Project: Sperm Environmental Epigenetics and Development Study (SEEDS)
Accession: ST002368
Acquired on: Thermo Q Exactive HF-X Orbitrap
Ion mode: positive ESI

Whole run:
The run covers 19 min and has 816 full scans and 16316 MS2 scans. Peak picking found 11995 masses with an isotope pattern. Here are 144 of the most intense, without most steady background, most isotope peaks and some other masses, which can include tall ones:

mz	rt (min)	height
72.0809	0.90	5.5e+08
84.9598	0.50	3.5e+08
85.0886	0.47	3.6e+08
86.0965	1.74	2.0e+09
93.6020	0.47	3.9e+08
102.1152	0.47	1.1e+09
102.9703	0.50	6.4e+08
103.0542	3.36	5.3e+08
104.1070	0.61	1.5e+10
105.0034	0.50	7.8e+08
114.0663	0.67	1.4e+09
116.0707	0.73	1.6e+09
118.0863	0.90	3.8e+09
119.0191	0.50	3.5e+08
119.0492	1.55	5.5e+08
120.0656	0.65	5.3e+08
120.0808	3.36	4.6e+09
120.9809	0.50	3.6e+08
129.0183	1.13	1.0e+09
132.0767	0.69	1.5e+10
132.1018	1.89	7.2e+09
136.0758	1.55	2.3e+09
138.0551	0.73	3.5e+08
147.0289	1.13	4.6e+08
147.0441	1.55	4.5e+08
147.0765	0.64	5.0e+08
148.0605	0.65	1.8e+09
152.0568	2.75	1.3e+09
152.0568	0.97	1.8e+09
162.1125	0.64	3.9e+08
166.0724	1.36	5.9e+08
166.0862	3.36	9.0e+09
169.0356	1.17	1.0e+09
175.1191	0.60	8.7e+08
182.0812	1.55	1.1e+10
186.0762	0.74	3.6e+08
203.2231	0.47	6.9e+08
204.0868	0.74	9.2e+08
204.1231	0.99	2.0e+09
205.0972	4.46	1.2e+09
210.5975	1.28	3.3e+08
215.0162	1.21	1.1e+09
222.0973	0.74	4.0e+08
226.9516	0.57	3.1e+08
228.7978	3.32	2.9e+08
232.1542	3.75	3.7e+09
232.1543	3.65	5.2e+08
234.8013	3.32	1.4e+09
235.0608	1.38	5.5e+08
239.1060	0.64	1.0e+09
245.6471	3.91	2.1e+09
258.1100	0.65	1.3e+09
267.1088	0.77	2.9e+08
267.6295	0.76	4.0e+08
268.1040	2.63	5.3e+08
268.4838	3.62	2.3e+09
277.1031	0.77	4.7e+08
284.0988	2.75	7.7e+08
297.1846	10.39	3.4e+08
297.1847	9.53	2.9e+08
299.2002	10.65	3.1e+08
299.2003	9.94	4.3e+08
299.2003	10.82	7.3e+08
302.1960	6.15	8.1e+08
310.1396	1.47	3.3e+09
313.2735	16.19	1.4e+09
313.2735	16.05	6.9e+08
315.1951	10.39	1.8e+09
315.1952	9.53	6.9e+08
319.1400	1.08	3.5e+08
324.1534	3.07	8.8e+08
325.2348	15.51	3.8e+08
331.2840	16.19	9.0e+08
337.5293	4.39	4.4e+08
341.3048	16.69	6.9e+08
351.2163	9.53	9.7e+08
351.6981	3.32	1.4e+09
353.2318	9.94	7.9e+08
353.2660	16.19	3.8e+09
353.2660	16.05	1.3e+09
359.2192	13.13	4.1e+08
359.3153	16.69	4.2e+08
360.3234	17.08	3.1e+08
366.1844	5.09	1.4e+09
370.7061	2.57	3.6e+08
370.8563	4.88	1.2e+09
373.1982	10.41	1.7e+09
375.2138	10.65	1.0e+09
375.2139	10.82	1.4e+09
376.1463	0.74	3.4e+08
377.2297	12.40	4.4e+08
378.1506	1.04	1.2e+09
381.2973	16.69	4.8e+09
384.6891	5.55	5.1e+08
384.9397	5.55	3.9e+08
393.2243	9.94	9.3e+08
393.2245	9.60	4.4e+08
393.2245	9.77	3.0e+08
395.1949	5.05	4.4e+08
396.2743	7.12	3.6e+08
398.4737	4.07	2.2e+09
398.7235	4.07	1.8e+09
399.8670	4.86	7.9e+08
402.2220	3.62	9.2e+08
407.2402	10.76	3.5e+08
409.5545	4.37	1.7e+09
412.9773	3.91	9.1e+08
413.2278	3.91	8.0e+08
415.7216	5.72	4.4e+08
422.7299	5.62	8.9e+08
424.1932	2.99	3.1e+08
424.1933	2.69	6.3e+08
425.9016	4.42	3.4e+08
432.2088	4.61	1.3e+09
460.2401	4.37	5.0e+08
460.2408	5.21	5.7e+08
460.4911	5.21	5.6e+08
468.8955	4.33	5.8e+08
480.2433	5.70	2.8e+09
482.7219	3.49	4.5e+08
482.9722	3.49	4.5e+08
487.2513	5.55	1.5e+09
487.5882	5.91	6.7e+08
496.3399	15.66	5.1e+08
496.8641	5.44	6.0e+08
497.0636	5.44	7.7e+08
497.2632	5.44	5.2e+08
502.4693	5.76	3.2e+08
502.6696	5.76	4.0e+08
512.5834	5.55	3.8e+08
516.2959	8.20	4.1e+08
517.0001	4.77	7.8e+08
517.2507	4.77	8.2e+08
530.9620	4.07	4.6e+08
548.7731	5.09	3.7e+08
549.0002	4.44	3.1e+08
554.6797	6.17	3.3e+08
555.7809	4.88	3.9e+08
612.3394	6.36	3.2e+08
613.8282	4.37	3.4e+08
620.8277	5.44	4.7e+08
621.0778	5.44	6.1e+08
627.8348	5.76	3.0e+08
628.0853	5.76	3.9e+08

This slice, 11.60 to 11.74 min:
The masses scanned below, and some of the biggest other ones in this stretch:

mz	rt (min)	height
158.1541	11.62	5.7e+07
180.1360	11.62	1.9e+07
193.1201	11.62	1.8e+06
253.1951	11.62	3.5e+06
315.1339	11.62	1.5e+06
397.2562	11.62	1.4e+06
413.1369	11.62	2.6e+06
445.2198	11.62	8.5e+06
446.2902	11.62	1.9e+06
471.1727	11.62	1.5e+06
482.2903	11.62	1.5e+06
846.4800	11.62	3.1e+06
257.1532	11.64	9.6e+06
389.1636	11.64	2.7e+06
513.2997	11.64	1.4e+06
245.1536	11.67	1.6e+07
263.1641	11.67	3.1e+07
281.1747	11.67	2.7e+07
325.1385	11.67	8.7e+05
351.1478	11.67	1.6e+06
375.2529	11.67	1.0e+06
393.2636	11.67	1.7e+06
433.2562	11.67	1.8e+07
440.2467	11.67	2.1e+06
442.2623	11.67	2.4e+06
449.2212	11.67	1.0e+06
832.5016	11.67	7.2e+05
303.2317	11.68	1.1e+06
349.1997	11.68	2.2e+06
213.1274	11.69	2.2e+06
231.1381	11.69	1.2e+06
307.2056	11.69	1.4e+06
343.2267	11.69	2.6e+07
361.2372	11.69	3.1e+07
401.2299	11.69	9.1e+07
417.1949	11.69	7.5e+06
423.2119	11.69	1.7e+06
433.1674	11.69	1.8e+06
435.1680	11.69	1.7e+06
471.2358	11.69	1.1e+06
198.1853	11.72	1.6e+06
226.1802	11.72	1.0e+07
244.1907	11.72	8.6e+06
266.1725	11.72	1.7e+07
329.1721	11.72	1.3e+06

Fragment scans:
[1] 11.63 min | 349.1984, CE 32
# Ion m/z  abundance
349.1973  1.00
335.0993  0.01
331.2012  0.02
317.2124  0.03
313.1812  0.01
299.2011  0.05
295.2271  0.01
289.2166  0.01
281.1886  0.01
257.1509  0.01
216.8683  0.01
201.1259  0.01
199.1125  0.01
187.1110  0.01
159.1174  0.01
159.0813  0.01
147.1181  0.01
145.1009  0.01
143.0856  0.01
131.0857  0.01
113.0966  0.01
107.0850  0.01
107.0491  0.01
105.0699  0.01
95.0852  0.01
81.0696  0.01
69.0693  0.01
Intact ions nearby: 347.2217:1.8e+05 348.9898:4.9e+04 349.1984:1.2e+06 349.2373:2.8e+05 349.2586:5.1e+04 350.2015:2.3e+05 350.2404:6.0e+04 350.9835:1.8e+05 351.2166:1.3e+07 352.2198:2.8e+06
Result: Tentative composition C18H30NaO5+. A better scan would help confirm this.

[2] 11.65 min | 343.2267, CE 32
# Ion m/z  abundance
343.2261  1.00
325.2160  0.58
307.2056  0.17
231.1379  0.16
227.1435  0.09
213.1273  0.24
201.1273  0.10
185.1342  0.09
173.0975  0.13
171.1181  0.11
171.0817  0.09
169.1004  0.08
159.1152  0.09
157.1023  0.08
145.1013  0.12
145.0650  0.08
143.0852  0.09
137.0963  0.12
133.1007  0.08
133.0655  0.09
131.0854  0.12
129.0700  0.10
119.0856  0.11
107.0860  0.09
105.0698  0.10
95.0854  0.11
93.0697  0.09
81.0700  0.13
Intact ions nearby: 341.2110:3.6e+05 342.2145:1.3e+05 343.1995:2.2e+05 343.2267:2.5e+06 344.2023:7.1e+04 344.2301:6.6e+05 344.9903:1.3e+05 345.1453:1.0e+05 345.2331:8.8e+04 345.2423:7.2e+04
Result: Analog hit: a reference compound | CCCCC=CC=CC1=C(C=CCCCCC(=O)O)CCC1=O | [M+H]+ | delta +26.0157 | +C2H2. Likely C22H30O3, observed as [M+H]+. Treat the relationship as a lead only.
Annotated peaks: m/z 81.0700 C6H9+ | m/z 93.0697 C7H9+ | m/z 95.0854 C7H11+ | m/z 105.0698 C8H9+ | m/z 107.0860 C8H11+ | m/z 119.0856 C9H11+ | m/z 129.0700 C10H9+ | m/z 131.0854 C10H11+ | m/z 133.0655 C9H9O+ | m/z 143.0852 C11H11+ | m/z 145.0650 C10H9O+ | m/z 145.1013 C11H13+ | m/z 157.1023 C12H13+ | m/z 169.1004 C13H13+ | m/z 201.1273 C14H17O+ | m/z 213.1273 C15H17O+ | m/z 227.1435 C16H19O+ | m/z 307.2056 C22H27O+ (loss of 2 H2O) | m/z 325.2160 C22H29O2+ (loss of H2O) | m/z 343.2261 C22H31O3+ precursor

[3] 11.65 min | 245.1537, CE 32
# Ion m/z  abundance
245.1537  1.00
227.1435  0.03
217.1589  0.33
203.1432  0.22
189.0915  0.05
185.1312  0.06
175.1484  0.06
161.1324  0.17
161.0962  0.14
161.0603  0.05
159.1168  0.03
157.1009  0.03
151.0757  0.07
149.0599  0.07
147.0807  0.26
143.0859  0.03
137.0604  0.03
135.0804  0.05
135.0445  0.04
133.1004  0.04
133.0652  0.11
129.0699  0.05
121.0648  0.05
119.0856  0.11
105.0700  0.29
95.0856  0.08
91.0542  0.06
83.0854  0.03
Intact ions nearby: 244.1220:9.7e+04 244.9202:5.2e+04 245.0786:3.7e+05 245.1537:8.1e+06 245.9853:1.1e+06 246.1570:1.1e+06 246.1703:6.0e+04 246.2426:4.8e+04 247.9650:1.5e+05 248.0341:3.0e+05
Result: Ion formula C16H21O2+; adduct and structure open.
Annotated peaks: m/z 83.0854 C6H11+ | m/z 91.0542 C7H7+ | m/z 95.0856 C7H11+ | m/z 105.0700 C8H9+ | m/z 119.0856 C9H11+ | m/z 121.0648 C8H9O+ | m/z 129.0699 C10H9+ | m/z 133.0652 C9H9O+ | m/z 133.1004 C10H13+ | m/z 135.0445 C8H7O2+ | m/z 135.0804 C9H11O+ | m/z 137.0604 C8H9O2+ | m/z 143.0859 C11H11+ | m/z 147.0807 C10H11O+ (loss of C6H10O) | m/z 149.0599 C9H9O2+ (loss of C7H12) | m/z 151.0757 C9H11O2+ (loss of C7H10) | m/z 157.1009 C12H13+ (loss of C4H8O2) | m/z 159.1168 C12H15+ (loss of C4H6O2) | m/z 161.0603 C10H9O2+ (loss of C6H12) | m/z 161.0962 C11H13O+ (loss of C5H8O) | m/z 161.1324 C12H17+ (loss of C4H4O2) | m/z 175.1484 C13H19+ (loss of C3H2O2) | m/z 189.0915 C12H13O2+ (loss of C4H8) | m/z 203.1432 C14H19O+ (loss of C2H2O) | m/z 217.1589 C15H21O+ (loss of CO) | m/z 227.1435 C16H19O+ (loss of H2O) | m/z 245.1537 C16H21O2+ precursor

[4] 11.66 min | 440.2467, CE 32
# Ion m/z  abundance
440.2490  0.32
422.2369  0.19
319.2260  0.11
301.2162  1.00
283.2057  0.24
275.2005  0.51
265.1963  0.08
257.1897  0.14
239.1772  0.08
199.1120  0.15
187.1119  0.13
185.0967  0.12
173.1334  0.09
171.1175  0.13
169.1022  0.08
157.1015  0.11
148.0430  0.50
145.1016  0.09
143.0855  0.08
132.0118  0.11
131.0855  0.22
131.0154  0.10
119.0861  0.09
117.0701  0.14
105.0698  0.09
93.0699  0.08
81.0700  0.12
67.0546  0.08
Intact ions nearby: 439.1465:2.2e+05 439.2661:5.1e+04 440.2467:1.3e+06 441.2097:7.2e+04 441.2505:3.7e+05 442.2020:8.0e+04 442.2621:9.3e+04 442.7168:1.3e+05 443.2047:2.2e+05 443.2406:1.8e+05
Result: Ion formula C23H38NO5S+; adduct and structure open.
Annotated peaks: m/z 67.0546 C5H7+ | m/z 81.0700 C6H9+ | m/z 93.0699 C7H9+ | m/z 105.0698 C8H9+ | m/z 117.0701 C9H9+ | m/z 119.0861 C9H11+ | m/z 131.0154 C5H7O2S+ | m/z 131.0855 C10H11+ | m/z 132.0118 C4H6NO2S+ | m/z 143.0855 C11H11+ | m/z 145.1016 C11H13+ | m/z 148.0430 C5H10NO2S+ | m/z 157.1015 C12H13+ | m/z 169.1022 C13H13+ | m/z 171.1175 C13H15+ | m/z 173.1334 C13H17+ | m/z 185.0967 C13H13O+ | m/z 187.1119 C13H15O+ | m/z 199.1120 C14H15O+ | m/z 257.1897 C18H25O+ | m/z 265.1963 C20H25+ | m/z 275.2005 C18H27O2+ | m/z 283.2057 C20H27O+ | m/z 301.2162 C20H29O2+ | m/z 319.2260 C20H31O3+ | m/z 422.2369 C23H36NO4S+ (loss of H2O) | m/z 440.2490 C23H38NO5S+ precursor

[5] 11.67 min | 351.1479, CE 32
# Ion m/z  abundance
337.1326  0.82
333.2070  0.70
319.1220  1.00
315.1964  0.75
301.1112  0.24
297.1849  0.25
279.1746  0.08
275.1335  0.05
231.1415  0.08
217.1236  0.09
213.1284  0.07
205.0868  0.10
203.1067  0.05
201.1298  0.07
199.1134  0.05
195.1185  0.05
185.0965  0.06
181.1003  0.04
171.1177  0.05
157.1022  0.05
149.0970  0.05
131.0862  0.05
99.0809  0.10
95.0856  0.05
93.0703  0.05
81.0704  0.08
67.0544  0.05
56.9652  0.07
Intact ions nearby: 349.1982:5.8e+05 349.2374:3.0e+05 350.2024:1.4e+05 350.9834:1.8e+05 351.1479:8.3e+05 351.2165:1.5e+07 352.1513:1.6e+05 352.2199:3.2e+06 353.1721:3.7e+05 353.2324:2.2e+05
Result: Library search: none. Formula: undetermined. Mass differences fit CH4O to 319.1220. Low-mass fragments fit 131.0862 C10H11+, 99.0809 C6H11O+, 95.0856 C7H11+, 81.0704 C6H9+, 67.0544 C5H7+. The spectrum may be mixed.

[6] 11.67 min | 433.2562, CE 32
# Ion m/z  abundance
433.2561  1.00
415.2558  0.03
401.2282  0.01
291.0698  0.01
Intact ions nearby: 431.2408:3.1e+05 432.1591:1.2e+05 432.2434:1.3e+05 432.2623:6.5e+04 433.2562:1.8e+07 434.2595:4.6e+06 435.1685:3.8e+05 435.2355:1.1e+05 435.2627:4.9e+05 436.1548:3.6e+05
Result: Tentative composition C23H38NaO6+. A better scan would help confirm this.

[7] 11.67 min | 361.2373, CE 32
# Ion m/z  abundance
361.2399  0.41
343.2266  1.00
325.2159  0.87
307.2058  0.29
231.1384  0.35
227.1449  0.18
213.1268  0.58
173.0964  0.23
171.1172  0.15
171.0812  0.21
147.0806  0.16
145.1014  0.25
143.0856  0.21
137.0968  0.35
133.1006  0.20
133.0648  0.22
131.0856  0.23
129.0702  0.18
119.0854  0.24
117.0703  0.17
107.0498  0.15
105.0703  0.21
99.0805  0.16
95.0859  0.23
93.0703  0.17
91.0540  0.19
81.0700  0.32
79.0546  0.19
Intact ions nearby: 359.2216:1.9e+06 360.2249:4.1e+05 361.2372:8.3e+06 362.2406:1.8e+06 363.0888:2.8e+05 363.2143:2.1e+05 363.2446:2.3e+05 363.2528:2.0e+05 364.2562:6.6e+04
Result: Ion formula C22H33O4+; adduct and structure open.
Annotated peaks: m/z 79.0546 C6H7+ | m/z 81.0700 C6H9+ | m/z 91.0540 C7H7+ | m/z 93.0703 C7H9+ | m/z 95.0859 C7H11+ | m/z 99.0805 C6H11O+ | m/z 105.0703 C8H9+ | m/z 107.0498 C7H7O+ | m/z 117.0703 C9H9+ | m/z 119.0854 C9H11+ | m/z 129.0702 C10H9+ | m/z 131.0856 C10H11+ | m/z 133.0648 C9H9O+ | m/z 133.1006 C10H13+ | m/z 137.0968 C9H13O+ | m/z 143.0856 C11H11+ | m/z 145.1014 C11H13+ | m/z 147.0806 C10H11O+ | m/z 171.0812 C12H11O+ | m/z 171.1172 C13H15+ | m/z 173.0964 C12H13O+ | m/z 213.1268 C15H17O+ | m/z 231.1384 C15H19O2+ | m/z 307.2058 C22H27O+ (loss of 3 H2O) | m/z 325.2159 C22H29O2+ (loss of 2 H2O) | m/z 343.2266 C22H31O3+ (loss of H2O) | m/z 361.2399 C22H33O4+ precursor

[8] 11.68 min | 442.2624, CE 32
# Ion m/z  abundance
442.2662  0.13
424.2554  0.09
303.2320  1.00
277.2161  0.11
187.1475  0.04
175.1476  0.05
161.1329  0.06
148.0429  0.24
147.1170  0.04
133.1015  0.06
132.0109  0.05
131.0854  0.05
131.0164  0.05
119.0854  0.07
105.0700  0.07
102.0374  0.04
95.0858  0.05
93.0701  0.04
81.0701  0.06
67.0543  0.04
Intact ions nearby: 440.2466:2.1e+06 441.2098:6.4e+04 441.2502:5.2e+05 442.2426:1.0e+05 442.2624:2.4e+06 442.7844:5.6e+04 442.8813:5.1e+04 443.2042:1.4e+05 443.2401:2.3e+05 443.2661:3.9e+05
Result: Likely formula C23H39NO5S ([M+H]+, ion C23H40NO5S+).
Annotated peaks: m/z 67.0543 C5H7+ | m/z 81.0701 C6H9+ | m/z 93.0701 C7H9+ | m/z 95.0858 C7H11+ | m/z 102.0374 C4H8NS+ | m/z 105.0700 C8H9+ | m/z 119.0854 C9H11+ | m/z 131.0164 C5H7O2S+ | m/z 131.0854 C10H11+ | m/z 132.0109 C4H6NO2S+ | m/z 133.1015 C10H13+ | m/z 147.1170 C11H15+ | m/z 148.0429 C5H10NO2S+ | m/z 161.1329 C12H17+ | m/z 175.1476 C13H19+ | m/z 187.1475 C14H19+ | m/z 277.2161 C18H29O2+ | m/z 303.2320 C20H31O2+ | m/z 442.2662 C23H40NO5S+ precursor
Chance of each structure for C23H39NO5S [M+H]+: 0.10 Leukotriene E3, CCCCCCCCC=CC=CC=CC(SCC(N)C(=O)O)C(O)CCCC(=O)O | 0.90 not listed

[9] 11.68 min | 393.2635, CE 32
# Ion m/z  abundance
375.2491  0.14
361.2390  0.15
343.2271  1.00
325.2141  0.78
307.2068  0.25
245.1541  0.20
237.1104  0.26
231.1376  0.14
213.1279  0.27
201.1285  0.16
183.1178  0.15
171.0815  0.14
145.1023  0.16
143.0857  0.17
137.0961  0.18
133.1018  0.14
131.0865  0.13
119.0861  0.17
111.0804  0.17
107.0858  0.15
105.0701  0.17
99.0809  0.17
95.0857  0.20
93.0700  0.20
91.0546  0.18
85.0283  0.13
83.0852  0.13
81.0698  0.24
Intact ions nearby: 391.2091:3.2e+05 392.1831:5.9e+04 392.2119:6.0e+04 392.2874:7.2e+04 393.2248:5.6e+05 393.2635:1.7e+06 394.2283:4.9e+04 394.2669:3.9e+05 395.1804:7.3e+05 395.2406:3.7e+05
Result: Ion formula C23H37O5+; adduct and structure open.
Annotated peaks: m/z 81.0698 C6H9+ | m/z 83.0852 C6H11+ | m/z 85.0283 C4H5O2+ | m/z 91.0546 C7H7+ | m/z 93.0700 C7H9+ | m/z 95.0857 C7H11+ | m/z 99.0809 C6H11O+ | m/z 105.0701 C8H9+ | m/z 107.0858 C8H11+ | m/z 111.0804 C7H11O+ | m/z 119.0861 C9H11+ | m/z 131.0865 C10H11+ | m/z 133.1018 C10H13+ | m/z 137.0961 C9H13O+ | m/z 143.0857 C11H11+ | m/z 171.0815 C12H11O+ | m/z 183.1178 C14H15+ | m/z 201.1285 C14H17O+ | m/z 213.1279 C15H17O+ | m/z 231.1376 C15H19O2+ | m/z 245.1541 C16H21O2+ | m/z 307.2068 C22H27O+ | m/z 343.2271 C22H31O3+ | m/z 361.2390 C22H33O4+ (loss of CH4O)

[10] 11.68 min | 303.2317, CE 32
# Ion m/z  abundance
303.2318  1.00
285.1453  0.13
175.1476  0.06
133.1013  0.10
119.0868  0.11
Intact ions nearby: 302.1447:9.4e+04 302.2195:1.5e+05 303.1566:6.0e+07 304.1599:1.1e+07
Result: Tentative composition C20H31O2+. The spectrum may be mixed.

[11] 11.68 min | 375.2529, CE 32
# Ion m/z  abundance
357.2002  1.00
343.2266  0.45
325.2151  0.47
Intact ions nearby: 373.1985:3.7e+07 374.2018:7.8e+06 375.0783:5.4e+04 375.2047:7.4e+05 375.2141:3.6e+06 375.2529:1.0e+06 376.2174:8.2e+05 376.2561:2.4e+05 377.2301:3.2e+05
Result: Tentative composition C23H35O4+. The spectrum may be mixed.

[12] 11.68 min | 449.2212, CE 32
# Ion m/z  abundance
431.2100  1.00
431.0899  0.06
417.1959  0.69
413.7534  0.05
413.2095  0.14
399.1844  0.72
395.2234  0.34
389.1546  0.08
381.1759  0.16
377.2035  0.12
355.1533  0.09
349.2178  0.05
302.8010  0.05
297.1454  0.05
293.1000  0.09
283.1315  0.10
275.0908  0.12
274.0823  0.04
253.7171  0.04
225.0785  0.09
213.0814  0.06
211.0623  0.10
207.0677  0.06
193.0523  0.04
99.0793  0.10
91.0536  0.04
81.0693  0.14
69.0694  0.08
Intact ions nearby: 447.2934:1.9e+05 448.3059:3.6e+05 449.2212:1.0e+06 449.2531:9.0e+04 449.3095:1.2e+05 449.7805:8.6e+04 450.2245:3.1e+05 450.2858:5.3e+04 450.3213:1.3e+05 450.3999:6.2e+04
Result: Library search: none. Formula candidates: C22H33N4O4S+ 0.20. Mass differences fit H2O to 431.2100, CH4O to 417.1959. Low-mass fragments fit 81.0693 C6H9+, 69.0694 C5H9+.

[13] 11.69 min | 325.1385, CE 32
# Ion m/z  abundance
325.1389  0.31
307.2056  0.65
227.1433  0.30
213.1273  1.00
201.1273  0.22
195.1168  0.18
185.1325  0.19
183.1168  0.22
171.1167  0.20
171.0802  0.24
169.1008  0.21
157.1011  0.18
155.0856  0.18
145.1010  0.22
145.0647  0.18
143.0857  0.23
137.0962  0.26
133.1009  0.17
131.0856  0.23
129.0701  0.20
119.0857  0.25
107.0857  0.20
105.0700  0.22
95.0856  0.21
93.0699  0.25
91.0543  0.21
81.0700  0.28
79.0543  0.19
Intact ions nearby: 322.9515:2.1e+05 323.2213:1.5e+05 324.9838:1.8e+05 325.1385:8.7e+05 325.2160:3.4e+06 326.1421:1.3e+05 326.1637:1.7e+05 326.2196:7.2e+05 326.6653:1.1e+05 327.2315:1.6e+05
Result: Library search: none. Formula: undetermined. Low-mass fragments fit 171.1167 C13H15+, 157.1011 C12H13+, 155.0856 C12H11+, 145.1010 C11H13+, 143.0857 C11H11+, 137.0962 C9H13O+, 133.1009 C10H13+, 131.0856 C10H11+, 129.0701 C10H9+, 119.0857 C9H11+, 107.0857 C8H11+, 105.0700 C8H9+, 95.0856 C7H11+, 93.0699 C7H9+, 91.0543 C7H7+, 81.0700 C6H9+, 79.0543 C6H7+. Commonly read as 91.0543 (benzyl or tropylium), though other structures fit. The spectrum may be mixed.

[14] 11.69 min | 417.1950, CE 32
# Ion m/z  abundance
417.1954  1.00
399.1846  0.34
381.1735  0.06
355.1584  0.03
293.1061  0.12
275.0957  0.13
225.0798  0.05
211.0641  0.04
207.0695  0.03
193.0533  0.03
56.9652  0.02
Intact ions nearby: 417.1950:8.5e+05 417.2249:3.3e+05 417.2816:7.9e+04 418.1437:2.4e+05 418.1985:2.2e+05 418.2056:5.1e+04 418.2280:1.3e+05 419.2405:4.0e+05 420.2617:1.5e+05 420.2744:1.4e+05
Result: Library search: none. Formula: undetermined. Mass differences fit H2O to 399.1846, 2 H2O to 381.1735.

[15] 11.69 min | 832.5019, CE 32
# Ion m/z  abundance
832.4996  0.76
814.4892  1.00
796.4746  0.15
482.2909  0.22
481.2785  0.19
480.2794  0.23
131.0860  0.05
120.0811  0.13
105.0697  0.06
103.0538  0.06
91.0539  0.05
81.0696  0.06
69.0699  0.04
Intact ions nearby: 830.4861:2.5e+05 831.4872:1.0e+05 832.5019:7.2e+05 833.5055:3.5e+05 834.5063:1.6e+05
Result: Tentative composition C38H70N7O13+. The call may need more than this one scan.

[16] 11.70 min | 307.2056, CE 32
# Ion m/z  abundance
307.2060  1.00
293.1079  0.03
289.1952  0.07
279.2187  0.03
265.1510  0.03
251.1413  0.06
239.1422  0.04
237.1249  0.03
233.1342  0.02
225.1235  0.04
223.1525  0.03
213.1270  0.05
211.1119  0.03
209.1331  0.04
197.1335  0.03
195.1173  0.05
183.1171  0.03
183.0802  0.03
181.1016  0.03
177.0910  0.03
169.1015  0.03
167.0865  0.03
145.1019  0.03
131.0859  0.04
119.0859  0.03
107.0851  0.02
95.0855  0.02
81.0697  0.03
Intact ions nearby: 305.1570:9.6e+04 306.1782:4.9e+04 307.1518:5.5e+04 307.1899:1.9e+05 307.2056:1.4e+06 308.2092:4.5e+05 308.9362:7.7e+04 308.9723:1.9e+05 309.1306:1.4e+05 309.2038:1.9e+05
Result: Comes out with scan 2, and the two masses fit one molecule, C22H30O3, as [M+H]+ there and [M+H-2H2O]+ here. So this ion is probably C22H27O+.
Annotated peaks: m/z 81.0697 C6H9+ | m/z 95.0855 C7H11+ | m/z 107.0851 C8H11+ | m/z 119.0859 C9H11+ | m/z 131.0859 C10H11+ | m/z 145.1019 C11H13+ | m/z 167.0865 C13H11+ | m/z 169.1015 C13H13+ | m/z 181.1016 C14H13+ | m/z 183.0802 C13H11O+ | m/z 183.1171 C14H15+ | m/z 195.1173 C15H15+ | m/z 197.1335 C15H17+ | m/z 209.1331 C16H17+ (loss of C6H10O) | m/z 211.1119 C15H15O+ (loss of C7H12) | m/z 213.1270 C15H17O+ (loss of C7H10) | m/z 289.1952 C22H25+ (loss of H2O) | m/z 307.2060 C22H27O+ precursor

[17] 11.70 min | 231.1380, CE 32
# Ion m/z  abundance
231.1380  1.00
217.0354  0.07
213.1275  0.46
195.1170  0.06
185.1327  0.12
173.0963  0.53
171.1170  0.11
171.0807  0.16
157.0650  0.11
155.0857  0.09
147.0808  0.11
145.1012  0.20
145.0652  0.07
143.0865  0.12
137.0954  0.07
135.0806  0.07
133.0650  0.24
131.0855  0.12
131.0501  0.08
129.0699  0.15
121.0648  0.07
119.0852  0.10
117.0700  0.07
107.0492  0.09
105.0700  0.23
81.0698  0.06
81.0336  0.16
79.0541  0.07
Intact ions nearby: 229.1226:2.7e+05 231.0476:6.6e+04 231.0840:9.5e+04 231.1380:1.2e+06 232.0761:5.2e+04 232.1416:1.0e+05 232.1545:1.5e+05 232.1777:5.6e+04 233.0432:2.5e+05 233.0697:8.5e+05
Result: Appears at about the same time as scan 2, whose fragments include this mass, so it may be a piece broken off in the ion source. From this scan alone: Ion formula C15H19O2+; adduct and structure open.
Annotated peaks: m/z 79.0541 C6H7+ | m/z 81.0336 C5H5O+ | m/z 81.0698 C6H9+ | m/z 105.0700 C8H9+ | m/z 107.0492 C7H7O+ | m/z 117.0700 C9H9+ | m/z 119.0852 C9H11+ | m/z 121.0648 C8H9O+ | m/z 129.0699 C10H9+ | m/z 131.0501 C9H7O+ | m/z 131.0855 C10H11+ | m/z 133.0650 C9H9O+ (loss of C6H10O) | m/z 135.0806 C9H11O+ (loss of C6H8O) | m/z 137.0954 C9H13O+ (loss of C6H6O) | m/z 143.0865 C11H11+ (loss of C4H8O2) | m/z 145.0652 C10H9O+ (loss of C5H10O) | m/z 145.1012 C11H13+ (loss of C4H6O2) | m/z 147.0808 C10H11O+ (loss of C5H8O) | m/z 155.0857 C12H11+ (loss of C3H8O2) | m/z 157.0650 C11H9O+ (loss of C4H10O) | m/z 171.0807 C12H11O+ (loss of C3H8O) | m/z 171.1170 C13H15+ (loss of C2H4O2) | m/z 173.0963 C12H13O+ (loss of C3H6O) | m/z 185.1327 C14H17+ (loss of CH2O2) | m/z 195.1170 C15H15+ (loss of 2 H2O) | m/z 213.1275 C15H17O+ (loss of H2O) | m/z 231.1380 C15H19O2+ precursor

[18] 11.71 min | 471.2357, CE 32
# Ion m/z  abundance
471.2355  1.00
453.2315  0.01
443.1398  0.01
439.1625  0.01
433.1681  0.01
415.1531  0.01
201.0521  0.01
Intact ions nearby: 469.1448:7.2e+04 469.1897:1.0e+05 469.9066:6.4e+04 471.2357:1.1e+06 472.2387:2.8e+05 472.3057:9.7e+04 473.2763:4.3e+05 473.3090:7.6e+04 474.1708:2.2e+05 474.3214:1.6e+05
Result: Tentative composition C25H36NaO7+.

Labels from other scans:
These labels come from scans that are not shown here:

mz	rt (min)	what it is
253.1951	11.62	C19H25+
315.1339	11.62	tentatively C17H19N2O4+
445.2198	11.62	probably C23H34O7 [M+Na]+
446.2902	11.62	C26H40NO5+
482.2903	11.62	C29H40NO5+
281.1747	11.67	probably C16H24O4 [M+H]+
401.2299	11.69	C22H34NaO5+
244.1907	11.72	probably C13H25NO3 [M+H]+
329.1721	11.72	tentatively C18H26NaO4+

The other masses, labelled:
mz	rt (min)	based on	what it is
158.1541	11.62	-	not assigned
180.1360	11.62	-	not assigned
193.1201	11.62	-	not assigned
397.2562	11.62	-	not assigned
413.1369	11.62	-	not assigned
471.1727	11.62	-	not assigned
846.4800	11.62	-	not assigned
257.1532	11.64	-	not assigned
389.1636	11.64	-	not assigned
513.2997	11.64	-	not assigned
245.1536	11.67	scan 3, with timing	probably [M+H-2H2O]+ of the molecule that gives 281.1747 (C16H24O4)
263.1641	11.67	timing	probably [M+H-H2O]+ of the molecule that gives 281.1747 (C16H24O4)
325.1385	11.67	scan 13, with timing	probably [M+2Na-H]+ of the molecule that gives 281.1747 (C16H24O4)
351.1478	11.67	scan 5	not assigned
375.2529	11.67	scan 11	tentatively C23H35O4+ (the spectrum may be mixed)
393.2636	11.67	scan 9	C23H37O5+
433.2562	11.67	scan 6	tentatively C23H38NaO6+
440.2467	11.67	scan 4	C23H38NO5S+
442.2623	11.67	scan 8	probably C23H39NO5S [M+H]+
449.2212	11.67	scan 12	not assigned
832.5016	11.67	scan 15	tentatively C38H70N7O13+
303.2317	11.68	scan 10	tentatively C20H31O2+ (the spectrum may be mixed)
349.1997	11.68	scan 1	tentatively C18H30NaO5+
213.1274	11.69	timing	probably an in-source fragment of the molecule that gives 361.2372 (C22H33O4+)
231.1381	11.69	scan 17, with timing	C15H19O2+, probably an in-source fragment of the molecule that gives 361.2372 (C22H33O4+)
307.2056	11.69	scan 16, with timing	C22H27O+, probably an in-source fragment of the molecule that gives 361.2372 (C22H33O4+)
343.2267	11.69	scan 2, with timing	C22H31O3+, probably an in-source fragment of the molecule that gives 361.2372 (C22H33O4+)
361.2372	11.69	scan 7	C22H33O4+
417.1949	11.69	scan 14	not assigned
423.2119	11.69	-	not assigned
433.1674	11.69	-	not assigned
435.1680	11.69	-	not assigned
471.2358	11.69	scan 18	tentatively C25H36NaO7+
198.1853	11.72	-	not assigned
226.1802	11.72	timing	probably [M+H-H2O]+ of the molecule that gives 244.1907 (C13H25NO3)
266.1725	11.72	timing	probably [M+Na]+ of the molecule that gives 244.1907 (C13H25NO3)

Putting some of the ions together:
- At 11.67 min, 4 masses probably come from one molecule, C16H24O4: 281.1747 [M+H]+, 263.1641 [M+H-H2O]+, 245.1536 [M+H-2H2O]+ and 325.1385 [M+2Na-H]+.
- At 11.72 min, 3 masses probably come from one molecule, C13H25NO3: 244.1907 [M+H]+, 266.1725 [M+Na]+ and 226.1802 [M+H-H2O]+.